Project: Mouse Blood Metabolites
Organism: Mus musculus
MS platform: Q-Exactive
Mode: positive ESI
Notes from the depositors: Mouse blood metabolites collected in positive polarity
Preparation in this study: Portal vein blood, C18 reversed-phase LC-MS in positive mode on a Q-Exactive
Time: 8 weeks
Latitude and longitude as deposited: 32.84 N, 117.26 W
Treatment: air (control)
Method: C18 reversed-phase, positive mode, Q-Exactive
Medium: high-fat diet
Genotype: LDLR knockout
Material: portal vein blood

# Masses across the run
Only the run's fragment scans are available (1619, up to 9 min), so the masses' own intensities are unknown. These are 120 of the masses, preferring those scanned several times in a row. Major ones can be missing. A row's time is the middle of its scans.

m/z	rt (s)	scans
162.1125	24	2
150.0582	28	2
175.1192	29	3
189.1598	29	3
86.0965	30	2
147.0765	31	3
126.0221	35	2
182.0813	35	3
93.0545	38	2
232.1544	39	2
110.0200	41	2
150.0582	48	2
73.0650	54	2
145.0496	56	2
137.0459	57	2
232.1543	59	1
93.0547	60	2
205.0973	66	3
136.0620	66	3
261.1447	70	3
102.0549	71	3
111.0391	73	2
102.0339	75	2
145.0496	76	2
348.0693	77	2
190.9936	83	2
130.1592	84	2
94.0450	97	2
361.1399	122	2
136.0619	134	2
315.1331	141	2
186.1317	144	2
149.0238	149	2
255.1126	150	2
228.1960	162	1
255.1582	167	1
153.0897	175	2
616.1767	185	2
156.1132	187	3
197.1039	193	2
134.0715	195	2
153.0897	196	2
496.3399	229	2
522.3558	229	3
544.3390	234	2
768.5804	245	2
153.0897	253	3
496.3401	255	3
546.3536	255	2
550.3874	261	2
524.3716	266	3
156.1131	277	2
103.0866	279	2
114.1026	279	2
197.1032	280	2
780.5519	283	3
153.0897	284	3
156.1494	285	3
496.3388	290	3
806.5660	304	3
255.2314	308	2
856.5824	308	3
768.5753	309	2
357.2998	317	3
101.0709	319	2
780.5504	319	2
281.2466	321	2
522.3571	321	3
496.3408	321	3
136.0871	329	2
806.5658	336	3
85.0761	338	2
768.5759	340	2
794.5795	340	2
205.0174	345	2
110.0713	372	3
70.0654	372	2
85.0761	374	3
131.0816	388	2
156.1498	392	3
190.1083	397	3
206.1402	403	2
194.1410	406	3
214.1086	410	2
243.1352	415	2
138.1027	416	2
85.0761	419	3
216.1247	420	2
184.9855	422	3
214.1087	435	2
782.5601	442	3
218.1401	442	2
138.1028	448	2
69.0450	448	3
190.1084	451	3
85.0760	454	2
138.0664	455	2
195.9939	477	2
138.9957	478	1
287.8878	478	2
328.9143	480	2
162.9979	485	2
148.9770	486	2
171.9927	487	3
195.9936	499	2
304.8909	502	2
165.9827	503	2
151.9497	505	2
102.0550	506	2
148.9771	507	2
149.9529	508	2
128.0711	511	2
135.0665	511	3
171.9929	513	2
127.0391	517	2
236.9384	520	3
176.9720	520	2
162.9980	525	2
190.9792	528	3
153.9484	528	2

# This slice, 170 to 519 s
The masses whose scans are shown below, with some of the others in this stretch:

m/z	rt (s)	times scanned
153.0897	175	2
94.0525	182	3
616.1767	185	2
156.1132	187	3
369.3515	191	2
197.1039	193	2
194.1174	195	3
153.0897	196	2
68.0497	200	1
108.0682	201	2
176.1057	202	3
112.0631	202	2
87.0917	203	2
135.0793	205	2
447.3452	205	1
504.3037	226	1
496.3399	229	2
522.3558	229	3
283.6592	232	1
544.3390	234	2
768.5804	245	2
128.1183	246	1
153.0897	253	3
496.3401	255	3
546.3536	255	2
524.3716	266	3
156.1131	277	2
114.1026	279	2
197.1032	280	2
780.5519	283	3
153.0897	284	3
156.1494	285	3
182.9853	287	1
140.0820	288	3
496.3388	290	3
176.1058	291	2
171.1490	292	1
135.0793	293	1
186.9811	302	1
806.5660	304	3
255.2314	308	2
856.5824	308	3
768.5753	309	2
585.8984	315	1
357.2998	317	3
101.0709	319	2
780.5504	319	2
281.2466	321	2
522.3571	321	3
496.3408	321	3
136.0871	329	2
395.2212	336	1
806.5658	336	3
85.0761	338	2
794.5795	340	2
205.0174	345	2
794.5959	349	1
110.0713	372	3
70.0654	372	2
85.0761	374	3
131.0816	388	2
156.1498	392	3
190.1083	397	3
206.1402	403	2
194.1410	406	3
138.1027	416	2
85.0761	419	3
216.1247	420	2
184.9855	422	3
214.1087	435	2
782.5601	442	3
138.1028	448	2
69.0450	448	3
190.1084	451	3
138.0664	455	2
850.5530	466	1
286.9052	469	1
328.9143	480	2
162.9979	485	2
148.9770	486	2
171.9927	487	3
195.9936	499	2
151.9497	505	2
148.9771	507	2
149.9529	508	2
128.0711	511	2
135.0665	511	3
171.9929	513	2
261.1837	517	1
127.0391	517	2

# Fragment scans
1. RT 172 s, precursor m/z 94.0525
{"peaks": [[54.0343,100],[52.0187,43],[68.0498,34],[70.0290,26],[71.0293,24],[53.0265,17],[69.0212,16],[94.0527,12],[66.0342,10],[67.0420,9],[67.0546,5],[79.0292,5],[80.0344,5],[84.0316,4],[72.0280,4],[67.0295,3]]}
Low-mass fragments fit 79.0292 C4H3N2+, 66.0342 C4H4N+, 54.0343 C3H4N+, 52.0187 C3H2N+.

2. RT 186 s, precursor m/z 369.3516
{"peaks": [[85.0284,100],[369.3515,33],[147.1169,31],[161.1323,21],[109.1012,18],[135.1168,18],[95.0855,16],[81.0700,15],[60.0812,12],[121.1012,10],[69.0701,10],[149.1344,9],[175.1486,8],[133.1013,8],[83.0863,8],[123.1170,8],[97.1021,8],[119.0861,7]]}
Composition C27H45+; not identified further. Estimated probability 0.92.
Annotated peaks: 369.3515 C27H45+ precursor | 175.1486 C13H19+ | 161.1323 C12H17+ | 147.1169 C11H15+ | 135.1168 C10H15+ | 133.1013 C10H13+ | 123.1170 C9H15+ | 121.1012 C9H13+ | 119.0861 C9H11+ | 109.1012 C8H13+ | 97.1021 C7H13+ | 95.0855 C7H11+ | 83.0863 C6H11+ | 81.0700 C6H9+ | 69.0701 C5H9+

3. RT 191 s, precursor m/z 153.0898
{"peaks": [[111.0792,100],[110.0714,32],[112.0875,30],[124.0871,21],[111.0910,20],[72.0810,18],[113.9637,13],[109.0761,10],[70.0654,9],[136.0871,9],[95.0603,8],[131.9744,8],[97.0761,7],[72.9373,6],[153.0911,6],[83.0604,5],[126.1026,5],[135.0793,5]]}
Precursor loses C2H2O to 111.0792. Low-mass fragments fit 109.0761 C6H9N2+, 97.0761 C5H9N2+, 95.0603 C5H7N2+, 83.0604 C4H7N2+, 72.0810 C4H10N+.

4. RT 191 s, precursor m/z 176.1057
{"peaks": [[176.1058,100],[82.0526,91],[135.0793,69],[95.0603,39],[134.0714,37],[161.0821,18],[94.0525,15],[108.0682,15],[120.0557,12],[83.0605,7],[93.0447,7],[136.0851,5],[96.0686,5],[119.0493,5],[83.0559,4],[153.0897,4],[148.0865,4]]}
Tentative composition C11H14NO+. This spectrum alone may not be enough to confirm it.

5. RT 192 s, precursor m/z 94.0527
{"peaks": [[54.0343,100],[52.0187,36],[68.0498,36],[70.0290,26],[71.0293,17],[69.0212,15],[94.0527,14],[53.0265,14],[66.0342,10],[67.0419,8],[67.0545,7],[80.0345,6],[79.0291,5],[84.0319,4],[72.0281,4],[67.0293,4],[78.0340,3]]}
Low-mass fragments fit 66.0342 C4H4N+, 54.0343 C3H4N+, 52.0187 C3H2N+.

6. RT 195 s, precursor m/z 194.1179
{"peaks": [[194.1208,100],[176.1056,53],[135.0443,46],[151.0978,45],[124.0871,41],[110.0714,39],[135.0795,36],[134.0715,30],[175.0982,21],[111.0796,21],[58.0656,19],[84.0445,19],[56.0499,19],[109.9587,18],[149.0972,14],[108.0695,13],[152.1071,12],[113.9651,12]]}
Precursor loses C2H2O to 152.1071, CH3NO to 149.0972, C3H9N to 135.0443. Low-mass fragments fit 149.0972 C10H13O+, 84.0445 C4H6NO+, 58.0656 C3H8N+, 56.0499 C3H6N+.

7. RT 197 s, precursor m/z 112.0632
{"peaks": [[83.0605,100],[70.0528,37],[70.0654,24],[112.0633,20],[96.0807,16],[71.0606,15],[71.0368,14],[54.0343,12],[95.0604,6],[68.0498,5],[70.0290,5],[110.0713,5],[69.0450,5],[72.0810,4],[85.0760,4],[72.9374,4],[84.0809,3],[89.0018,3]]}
Precursor loses C2H2O to 70.0528. Low-mass fragments fit 95.0604 C5H7N2+, 83.0605 C4H7N2+, 71.0606 C3H7N2+, 70.0654 C4H8N+, 68.0498 C4H6N+, 54.0343 C3H4N+.

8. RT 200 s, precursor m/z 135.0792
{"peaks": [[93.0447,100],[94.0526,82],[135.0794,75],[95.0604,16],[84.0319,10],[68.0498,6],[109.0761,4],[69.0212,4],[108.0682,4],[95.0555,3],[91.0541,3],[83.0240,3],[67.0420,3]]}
Low-mass fragments fit 95.0604 C5H7N2+, 93.0447 C5H5N2+, 68.0498 C4H6N+.

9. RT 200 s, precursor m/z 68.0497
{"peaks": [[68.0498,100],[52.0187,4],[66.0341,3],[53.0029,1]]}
C4H6N+; most likely C4H5N as [M+H]+. No structure assigned.

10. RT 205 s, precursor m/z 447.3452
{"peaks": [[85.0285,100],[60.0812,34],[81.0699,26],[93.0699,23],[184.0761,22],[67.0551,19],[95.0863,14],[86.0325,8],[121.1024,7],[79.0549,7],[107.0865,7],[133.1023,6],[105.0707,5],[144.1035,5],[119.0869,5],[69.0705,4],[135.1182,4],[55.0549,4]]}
Tentative composition C28H47O4+. A better scan would help confirm this. Estimated probability 0.66.
Annotated peaks: 133.1023 C10H13+ | 107.0865 C8H11+ | 105.0707 C8H9+ | 95.0863 C7H11+ | 93.0699 C7H9+ | 85.0285 C4H5O2+ | 81.0699 C6H9+ | 79.0549 C6H7+ | 69.0705 C5H9+ | 67.0551 C5H7+ | 55.0549 C4H7+

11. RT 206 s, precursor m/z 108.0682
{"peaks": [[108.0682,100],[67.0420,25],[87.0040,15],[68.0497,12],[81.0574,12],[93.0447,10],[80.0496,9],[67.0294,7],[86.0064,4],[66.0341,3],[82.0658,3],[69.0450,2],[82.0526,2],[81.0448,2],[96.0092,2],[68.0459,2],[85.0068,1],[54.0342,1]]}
Precursor loses HCN to 81.0574. Low-mass fragments fit 93.0447 C5H5N2+, 81.0448 C4H5N2+, 80.0496 C5H6N+, 69.0450 C3H5N2+, 68.0497 C4H6N+, 67.0294 C3H3N2+, 66.0341 C4H4N+.

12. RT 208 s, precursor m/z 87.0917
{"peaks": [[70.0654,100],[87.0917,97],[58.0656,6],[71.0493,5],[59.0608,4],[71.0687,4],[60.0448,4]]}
[M+H]+ of C4H10N2; best candidate, uncertain: Piperazine, C1CNCCN1. Estimated probability 0.70.
Structure candidates for C4H10N2 [M+H]+, most likely first: Piperazine, C1CNCCN1: 70% | pyrrolidin-3-amine, NC1CCNC1: 4% | other: 26%
Annotated peaks: 87.0917 C4H11N2+ precursor | 70.0654 C4H8N+ (NH3 lost) | 58.0656 C3H8N+ (CH3N lost)

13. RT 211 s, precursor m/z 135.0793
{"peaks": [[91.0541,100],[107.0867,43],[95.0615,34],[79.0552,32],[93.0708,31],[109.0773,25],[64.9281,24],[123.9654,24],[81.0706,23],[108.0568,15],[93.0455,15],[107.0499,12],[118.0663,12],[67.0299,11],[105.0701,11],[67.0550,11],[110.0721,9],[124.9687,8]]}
Low-mass fragments fit 107.0499 C7H7O+, 105.0701 C8H9+, 95.0615 C5H7N2+, 93.0708 C7H9+, 91.0541 C7H7+, 81.0706 C6H9+, 79.0552 C6H7+, 67.0550 C5H7+, 67.0299 C3H3N2+.

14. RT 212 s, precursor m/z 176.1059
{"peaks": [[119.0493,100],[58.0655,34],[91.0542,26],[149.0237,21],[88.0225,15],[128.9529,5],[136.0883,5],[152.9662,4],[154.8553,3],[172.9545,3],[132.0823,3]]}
C11H14NO+; most likely C11H13NO as [M+H]+. No structure assigned. Estimated probability 0.79.
Annotated peaks: 119.0493 C8H7O+ (C3H7N lost) | 91.0542 C7H7+ (C4H7NO lost) | 58.0655 C3H8N+

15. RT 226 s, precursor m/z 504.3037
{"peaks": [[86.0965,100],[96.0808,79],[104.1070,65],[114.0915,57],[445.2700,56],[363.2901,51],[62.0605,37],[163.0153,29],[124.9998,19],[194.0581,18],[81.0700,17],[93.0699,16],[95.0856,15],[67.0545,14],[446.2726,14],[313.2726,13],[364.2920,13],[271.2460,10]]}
Low-mass fragments fit 104.1070 C5H14NO+, 96.0808 C6H10N+, 95.0856 C7H11+, 93.0699 C7H9+, 86.0965 C5H12N+, 81.0700 C6H9+, 67.0545 C5H7+, 62.0605 C2H8NO+.

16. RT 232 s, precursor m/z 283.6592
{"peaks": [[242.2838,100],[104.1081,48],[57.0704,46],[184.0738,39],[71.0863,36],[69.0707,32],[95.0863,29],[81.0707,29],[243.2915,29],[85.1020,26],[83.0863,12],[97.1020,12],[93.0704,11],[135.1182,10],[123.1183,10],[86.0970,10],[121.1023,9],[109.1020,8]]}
Low-mass fragments fit 83.0863 C6H11+, 81.0707 C6H9+, 71.0863 C5H11+, 69.0707 C5H9+, 57.0704 C4H9+.

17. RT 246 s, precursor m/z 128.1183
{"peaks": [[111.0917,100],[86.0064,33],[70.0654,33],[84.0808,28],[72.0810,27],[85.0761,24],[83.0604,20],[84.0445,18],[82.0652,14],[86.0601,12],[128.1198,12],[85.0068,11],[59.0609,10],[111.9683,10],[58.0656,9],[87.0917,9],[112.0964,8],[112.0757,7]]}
C6H14N3+; most likely C6H13N3 as [M+H]+. No structure assigned. Estimated probability 0.79.
Annotated peaks: 128.1198 C6H14N3+ precursor | 111.0917 C6H11N2+ (NH3 lost) | 87.0917 C4H11N2+ (C2H3N lost) | 85.0761 C4H9N2+ (C2H5N lost) | 84.0808 C5H10N+ (CH4N2 lost) | 83.0604 C4H7N2+ (C2H7N lost) | 82.0652 C5H8N+ (CH6N2 lost) | 72.0810 C4H10N+ (C2H4N2 lost) | 70.0654 C4H8N+ (C2H6N2 lost) | 59.0609 C2H7N2+ (C4H7N lost) | 58.0656 C3H8N+ (C3H6N2 lost)

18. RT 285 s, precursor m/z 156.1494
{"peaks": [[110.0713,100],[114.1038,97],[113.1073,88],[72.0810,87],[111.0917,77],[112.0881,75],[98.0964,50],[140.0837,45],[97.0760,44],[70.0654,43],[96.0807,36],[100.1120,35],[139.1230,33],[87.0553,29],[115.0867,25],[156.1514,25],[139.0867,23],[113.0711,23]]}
Tentative composition C8H18N3+. Estimated probability 0.76.
Annotated peaks: 156.1514 C8H18N3+ precursor | 139.1230 C8H15N2+ (NH3 lost) | 113.1073 C6H13N2+ (C2H5N lost) | 112.0881 C5H10N3+ (C3H8 lost) | 111.0917 C6H11N2+ (C2H7N lost) | 100.1120 C6H14N+ (C2H4N2 lost) | 98.0964 C6H12N+ (C2H6N2 lost) | 97.0760 C5H9N2+ (C3H9N lost) | 96.0807 C6H10N+ (C2H8N2 lost) | 72.0810 C4H10N+ (C4H8N2 lost) | 70.0654 C4H8N+ (C4H10N2 lost)

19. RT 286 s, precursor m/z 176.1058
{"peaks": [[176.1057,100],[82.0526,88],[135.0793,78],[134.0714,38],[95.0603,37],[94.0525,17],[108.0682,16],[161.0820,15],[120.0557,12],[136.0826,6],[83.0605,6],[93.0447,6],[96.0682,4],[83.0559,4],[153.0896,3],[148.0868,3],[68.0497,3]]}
No annotation.

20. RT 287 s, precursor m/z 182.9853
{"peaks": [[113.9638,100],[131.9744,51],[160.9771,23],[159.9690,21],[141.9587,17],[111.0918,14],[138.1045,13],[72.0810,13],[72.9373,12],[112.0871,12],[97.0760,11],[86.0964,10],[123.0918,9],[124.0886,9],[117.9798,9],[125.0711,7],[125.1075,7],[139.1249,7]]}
Likely inorganic or metal-containing ion. Estimated probability 0.80.

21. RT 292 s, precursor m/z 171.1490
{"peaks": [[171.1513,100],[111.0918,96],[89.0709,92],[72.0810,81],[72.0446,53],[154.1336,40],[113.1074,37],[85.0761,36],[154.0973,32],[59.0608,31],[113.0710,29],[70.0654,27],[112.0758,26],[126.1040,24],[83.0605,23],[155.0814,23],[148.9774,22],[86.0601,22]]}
Candidate ion formulas, none certain: C9H19N2O+, score 0.24. Precursor loses C3H9N to 112.0758. Low-mass fragments fit 113.1074 C6H13N2+, 113.0710 C5H9N2O+, 111.0918 C6H11N2+, 89.0709 C3H9N2O+, 86.0601 C4H8NO+, 85.0761 C4H9N2+, 83.0605 C4H7N2+, 72.0810 C4H10N+, 72.0446 C3H6NO+, 70.0654 C4H8N+, 59.0608 C2H7N2+.

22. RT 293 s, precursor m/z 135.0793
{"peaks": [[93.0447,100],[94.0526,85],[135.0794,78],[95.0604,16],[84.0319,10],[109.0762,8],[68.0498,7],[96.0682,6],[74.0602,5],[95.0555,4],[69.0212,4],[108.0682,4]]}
Low-mass fragments fit 95.0604 C5H7N2+, 93.0447 C5H5N2+, 68.0498 C4H6N+.

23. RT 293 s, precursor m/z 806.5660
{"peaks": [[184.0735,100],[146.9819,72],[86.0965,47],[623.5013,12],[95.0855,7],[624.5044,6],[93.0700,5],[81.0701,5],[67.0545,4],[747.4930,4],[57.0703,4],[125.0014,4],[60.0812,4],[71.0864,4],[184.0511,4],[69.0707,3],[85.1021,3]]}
Tentative composition C44H82NNaO8P+. Estimated probability 0.60.
Annotated peaks: 747.4930 C41H73NaO8P+ (C3H9N lost) | 146.9819 C2H5NaO4P+ | 95.0855 C7H11+ | 93.0700 C7H9+ | 86.0965 C5H12N+ | 81.0701 C6H9+ | 67.0545 C5H7+ | 57.0703 C4H9+

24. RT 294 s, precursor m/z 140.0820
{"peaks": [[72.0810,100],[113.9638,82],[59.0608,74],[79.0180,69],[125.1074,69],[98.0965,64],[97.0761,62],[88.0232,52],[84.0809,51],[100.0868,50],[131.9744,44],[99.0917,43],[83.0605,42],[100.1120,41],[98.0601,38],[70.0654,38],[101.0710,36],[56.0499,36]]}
Tentative composition C6H10N3O+. Estimated probability 0.53.
Annotated peaks: 101.0710 C4H9N2O+ (C2HN lost) | 98.0601 C5H8NO+ (CH2N2 lost) | 97.0761 C5H9N2+ (HNCO lost) | 84.0809 C5H10N+ (CN2O lost) | 83.0605 C4H7N2+ (C2H3NO lost) | 79.0180 C5H3O+ (CH7N3 lost) | 72.0810 C4H10N+ (C2N2O lost) | 70.0654 C4H8N+ (C2H2N2O lost) | 59.0608 C2H7N2+ (C4H3NO lost) | 56.0499 C3H6N+ (C3H4N2O lost)

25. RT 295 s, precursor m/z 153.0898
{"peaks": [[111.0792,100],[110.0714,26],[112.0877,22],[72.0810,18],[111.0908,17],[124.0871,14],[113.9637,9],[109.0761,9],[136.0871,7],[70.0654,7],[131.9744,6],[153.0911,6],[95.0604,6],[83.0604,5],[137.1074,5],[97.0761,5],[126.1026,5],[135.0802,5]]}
Precursor loses C2H2O to 111.0792. Low-mass fragments fit 109.0761 C6H9N2+, 97.0761 C5H9N2+, 95.0604 C5H7N2+, 83.0604 C4H7N2+, 72.0810 C4H10N+.

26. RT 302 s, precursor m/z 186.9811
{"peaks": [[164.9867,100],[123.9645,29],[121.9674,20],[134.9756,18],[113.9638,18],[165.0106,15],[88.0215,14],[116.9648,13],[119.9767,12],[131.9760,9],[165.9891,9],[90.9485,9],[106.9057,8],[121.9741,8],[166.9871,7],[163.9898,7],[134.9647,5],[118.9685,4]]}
Likely inorganic or metal-containing ion. Estimated probability 0.80.

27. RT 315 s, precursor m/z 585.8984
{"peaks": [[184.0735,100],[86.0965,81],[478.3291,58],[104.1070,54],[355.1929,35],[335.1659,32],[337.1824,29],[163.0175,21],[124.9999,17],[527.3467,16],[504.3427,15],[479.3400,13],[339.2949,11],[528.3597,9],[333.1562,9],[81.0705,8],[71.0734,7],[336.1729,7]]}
Low-mass fragments fit 104.1070 C5H14NO+, 86.0965 C5H12N+, 81.0705 C6H9+.

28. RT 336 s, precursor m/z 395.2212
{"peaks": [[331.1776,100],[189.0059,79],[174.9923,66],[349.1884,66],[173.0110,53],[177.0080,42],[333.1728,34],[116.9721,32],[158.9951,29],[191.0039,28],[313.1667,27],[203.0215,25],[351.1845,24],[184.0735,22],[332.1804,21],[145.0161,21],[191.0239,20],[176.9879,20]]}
Not annotated.

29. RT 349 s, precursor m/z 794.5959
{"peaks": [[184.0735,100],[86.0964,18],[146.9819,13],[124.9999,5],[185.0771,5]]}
A weak lead: PC O-34:1;O3, C42H84NO10P, [M+H]+. Estimated probability 0.67.
Annotated peaks: 184.0735 C5H15NO4P+ | 124.9999 C2H6O4P+ | 86.0964 C5H12N+

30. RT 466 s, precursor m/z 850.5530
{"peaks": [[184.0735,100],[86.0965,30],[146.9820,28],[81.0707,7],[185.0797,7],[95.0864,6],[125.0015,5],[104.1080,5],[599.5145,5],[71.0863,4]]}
Low-mass fragments fit 95.0864 C7H11+, 86.0965 C5H12N+, 81.0707 C6H9+.

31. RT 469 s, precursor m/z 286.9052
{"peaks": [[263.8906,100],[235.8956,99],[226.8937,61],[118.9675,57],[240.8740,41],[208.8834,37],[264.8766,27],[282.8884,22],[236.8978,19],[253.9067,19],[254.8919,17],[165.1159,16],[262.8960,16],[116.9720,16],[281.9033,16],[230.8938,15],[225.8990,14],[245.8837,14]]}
Likely inorganic or metal-containing ion. Estimated probability 0.80.

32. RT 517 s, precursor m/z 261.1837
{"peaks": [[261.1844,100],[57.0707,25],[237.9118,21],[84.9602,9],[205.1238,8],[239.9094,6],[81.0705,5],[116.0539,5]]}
Low-mass fragments fit 81.0705 C6H9+, 57.0707 C4H9+.

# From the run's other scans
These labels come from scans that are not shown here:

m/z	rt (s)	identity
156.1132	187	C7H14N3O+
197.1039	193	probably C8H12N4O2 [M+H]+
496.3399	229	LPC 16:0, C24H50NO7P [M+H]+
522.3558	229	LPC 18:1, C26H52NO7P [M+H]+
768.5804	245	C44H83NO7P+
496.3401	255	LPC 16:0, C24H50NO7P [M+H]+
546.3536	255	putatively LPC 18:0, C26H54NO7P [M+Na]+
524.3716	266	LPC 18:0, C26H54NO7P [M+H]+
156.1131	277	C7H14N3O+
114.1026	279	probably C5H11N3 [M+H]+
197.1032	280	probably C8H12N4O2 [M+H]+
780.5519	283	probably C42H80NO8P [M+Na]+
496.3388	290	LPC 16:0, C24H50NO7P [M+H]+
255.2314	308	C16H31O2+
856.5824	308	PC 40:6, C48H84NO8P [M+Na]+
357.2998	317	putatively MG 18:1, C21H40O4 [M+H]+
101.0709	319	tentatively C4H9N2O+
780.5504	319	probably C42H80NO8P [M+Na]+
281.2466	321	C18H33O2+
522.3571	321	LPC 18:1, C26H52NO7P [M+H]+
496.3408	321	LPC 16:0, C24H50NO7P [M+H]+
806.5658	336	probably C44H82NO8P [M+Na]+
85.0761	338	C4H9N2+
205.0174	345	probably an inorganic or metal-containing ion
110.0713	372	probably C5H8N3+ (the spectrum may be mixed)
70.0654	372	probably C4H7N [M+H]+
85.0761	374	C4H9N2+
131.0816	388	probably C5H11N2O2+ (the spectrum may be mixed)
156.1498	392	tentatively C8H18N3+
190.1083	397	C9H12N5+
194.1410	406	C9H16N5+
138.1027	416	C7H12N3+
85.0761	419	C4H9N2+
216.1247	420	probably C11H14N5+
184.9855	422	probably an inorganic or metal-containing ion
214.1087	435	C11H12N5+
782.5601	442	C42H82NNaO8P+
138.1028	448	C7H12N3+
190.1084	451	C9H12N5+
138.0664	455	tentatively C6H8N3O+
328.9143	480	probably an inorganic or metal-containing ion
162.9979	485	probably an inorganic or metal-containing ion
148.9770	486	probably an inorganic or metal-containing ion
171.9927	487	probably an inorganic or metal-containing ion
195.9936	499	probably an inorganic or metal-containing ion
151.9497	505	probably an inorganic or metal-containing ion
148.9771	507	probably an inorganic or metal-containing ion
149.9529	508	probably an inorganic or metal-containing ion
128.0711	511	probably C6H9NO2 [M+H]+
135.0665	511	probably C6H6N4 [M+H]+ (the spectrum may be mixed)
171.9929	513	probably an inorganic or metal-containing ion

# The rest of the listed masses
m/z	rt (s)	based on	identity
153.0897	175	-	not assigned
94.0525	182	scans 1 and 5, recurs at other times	not assigned (perhaps background, or a peak's tail)
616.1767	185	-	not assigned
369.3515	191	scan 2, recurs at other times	C27H45+ (perhaps background, or a peak's tail)
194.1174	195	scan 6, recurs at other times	not assigned (perhaps background, or a peak's tail)
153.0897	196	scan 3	not assigned
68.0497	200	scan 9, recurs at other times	probably C4H5N [M+H]+ (perhaps background, or a peak's tail)
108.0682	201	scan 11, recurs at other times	not assigned (perhaps background, or a peak's tail)
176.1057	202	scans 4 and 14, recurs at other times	probably C11H13NO [M+H]+ (perhaps background, or a peak's tail)
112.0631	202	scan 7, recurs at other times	not assigned (perhaps background, or a peak's tail)
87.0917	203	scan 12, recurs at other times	tentatively Piperazine, C4H10N2 [M+H]+ (perhaps background, or a peak's tail)
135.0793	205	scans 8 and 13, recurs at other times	not assigned (perhaps background, or a peak's tail)
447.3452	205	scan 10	tentatively C28H47O4+
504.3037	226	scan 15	not assigned
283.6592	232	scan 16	not assigned
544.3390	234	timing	probably [M+Na]+ of the molecule that gives 522.3558 (LPC 18:1)
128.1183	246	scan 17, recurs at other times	probably C6H13N3 [M+H]+ (perhaps background, or a peak's tail)
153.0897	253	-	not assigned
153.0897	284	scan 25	not assigned
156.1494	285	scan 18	tentatively C8H18N3+
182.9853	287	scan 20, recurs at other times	probably an inorganic or metal-containing ion (perhaps background, or a peak's tail)
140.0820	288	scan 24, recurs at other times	tentatively C6H10N3O+ (perhaps background, or a peak's tail)
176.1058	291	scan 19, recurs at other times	not assigned (perhaps background, or a peak's tail)
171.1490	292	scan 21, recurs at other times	not assigned (perhaps background, or a peak's tail)
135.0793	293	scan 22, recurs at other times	not assigned (perhaps background, or a peak's tail)
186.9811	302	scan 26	probably an inorganic or metal-containing ion
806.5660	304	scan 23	tentatively C44H82NNaO8P+
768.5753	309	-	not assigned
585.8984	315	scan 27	not assigned
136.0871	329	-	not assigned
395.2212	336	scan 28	not assigned
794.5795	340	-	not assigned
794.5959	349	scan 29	tentatively PC O-34:1;O3, C42H84NO10P [M+H]+
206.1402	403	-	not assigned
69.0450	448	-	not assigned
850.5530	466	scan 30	not assigned
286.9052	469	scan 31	probably an inorganic or metal-containing ion
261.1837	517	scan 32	not assigned
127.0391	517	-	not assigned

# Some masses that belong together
- At 229 s, 2 masses probably come from one molecule, LPC 18:1 (C26H52NO7P): 522.3558 [M+H]+ and 544.3390 [M+Na]+.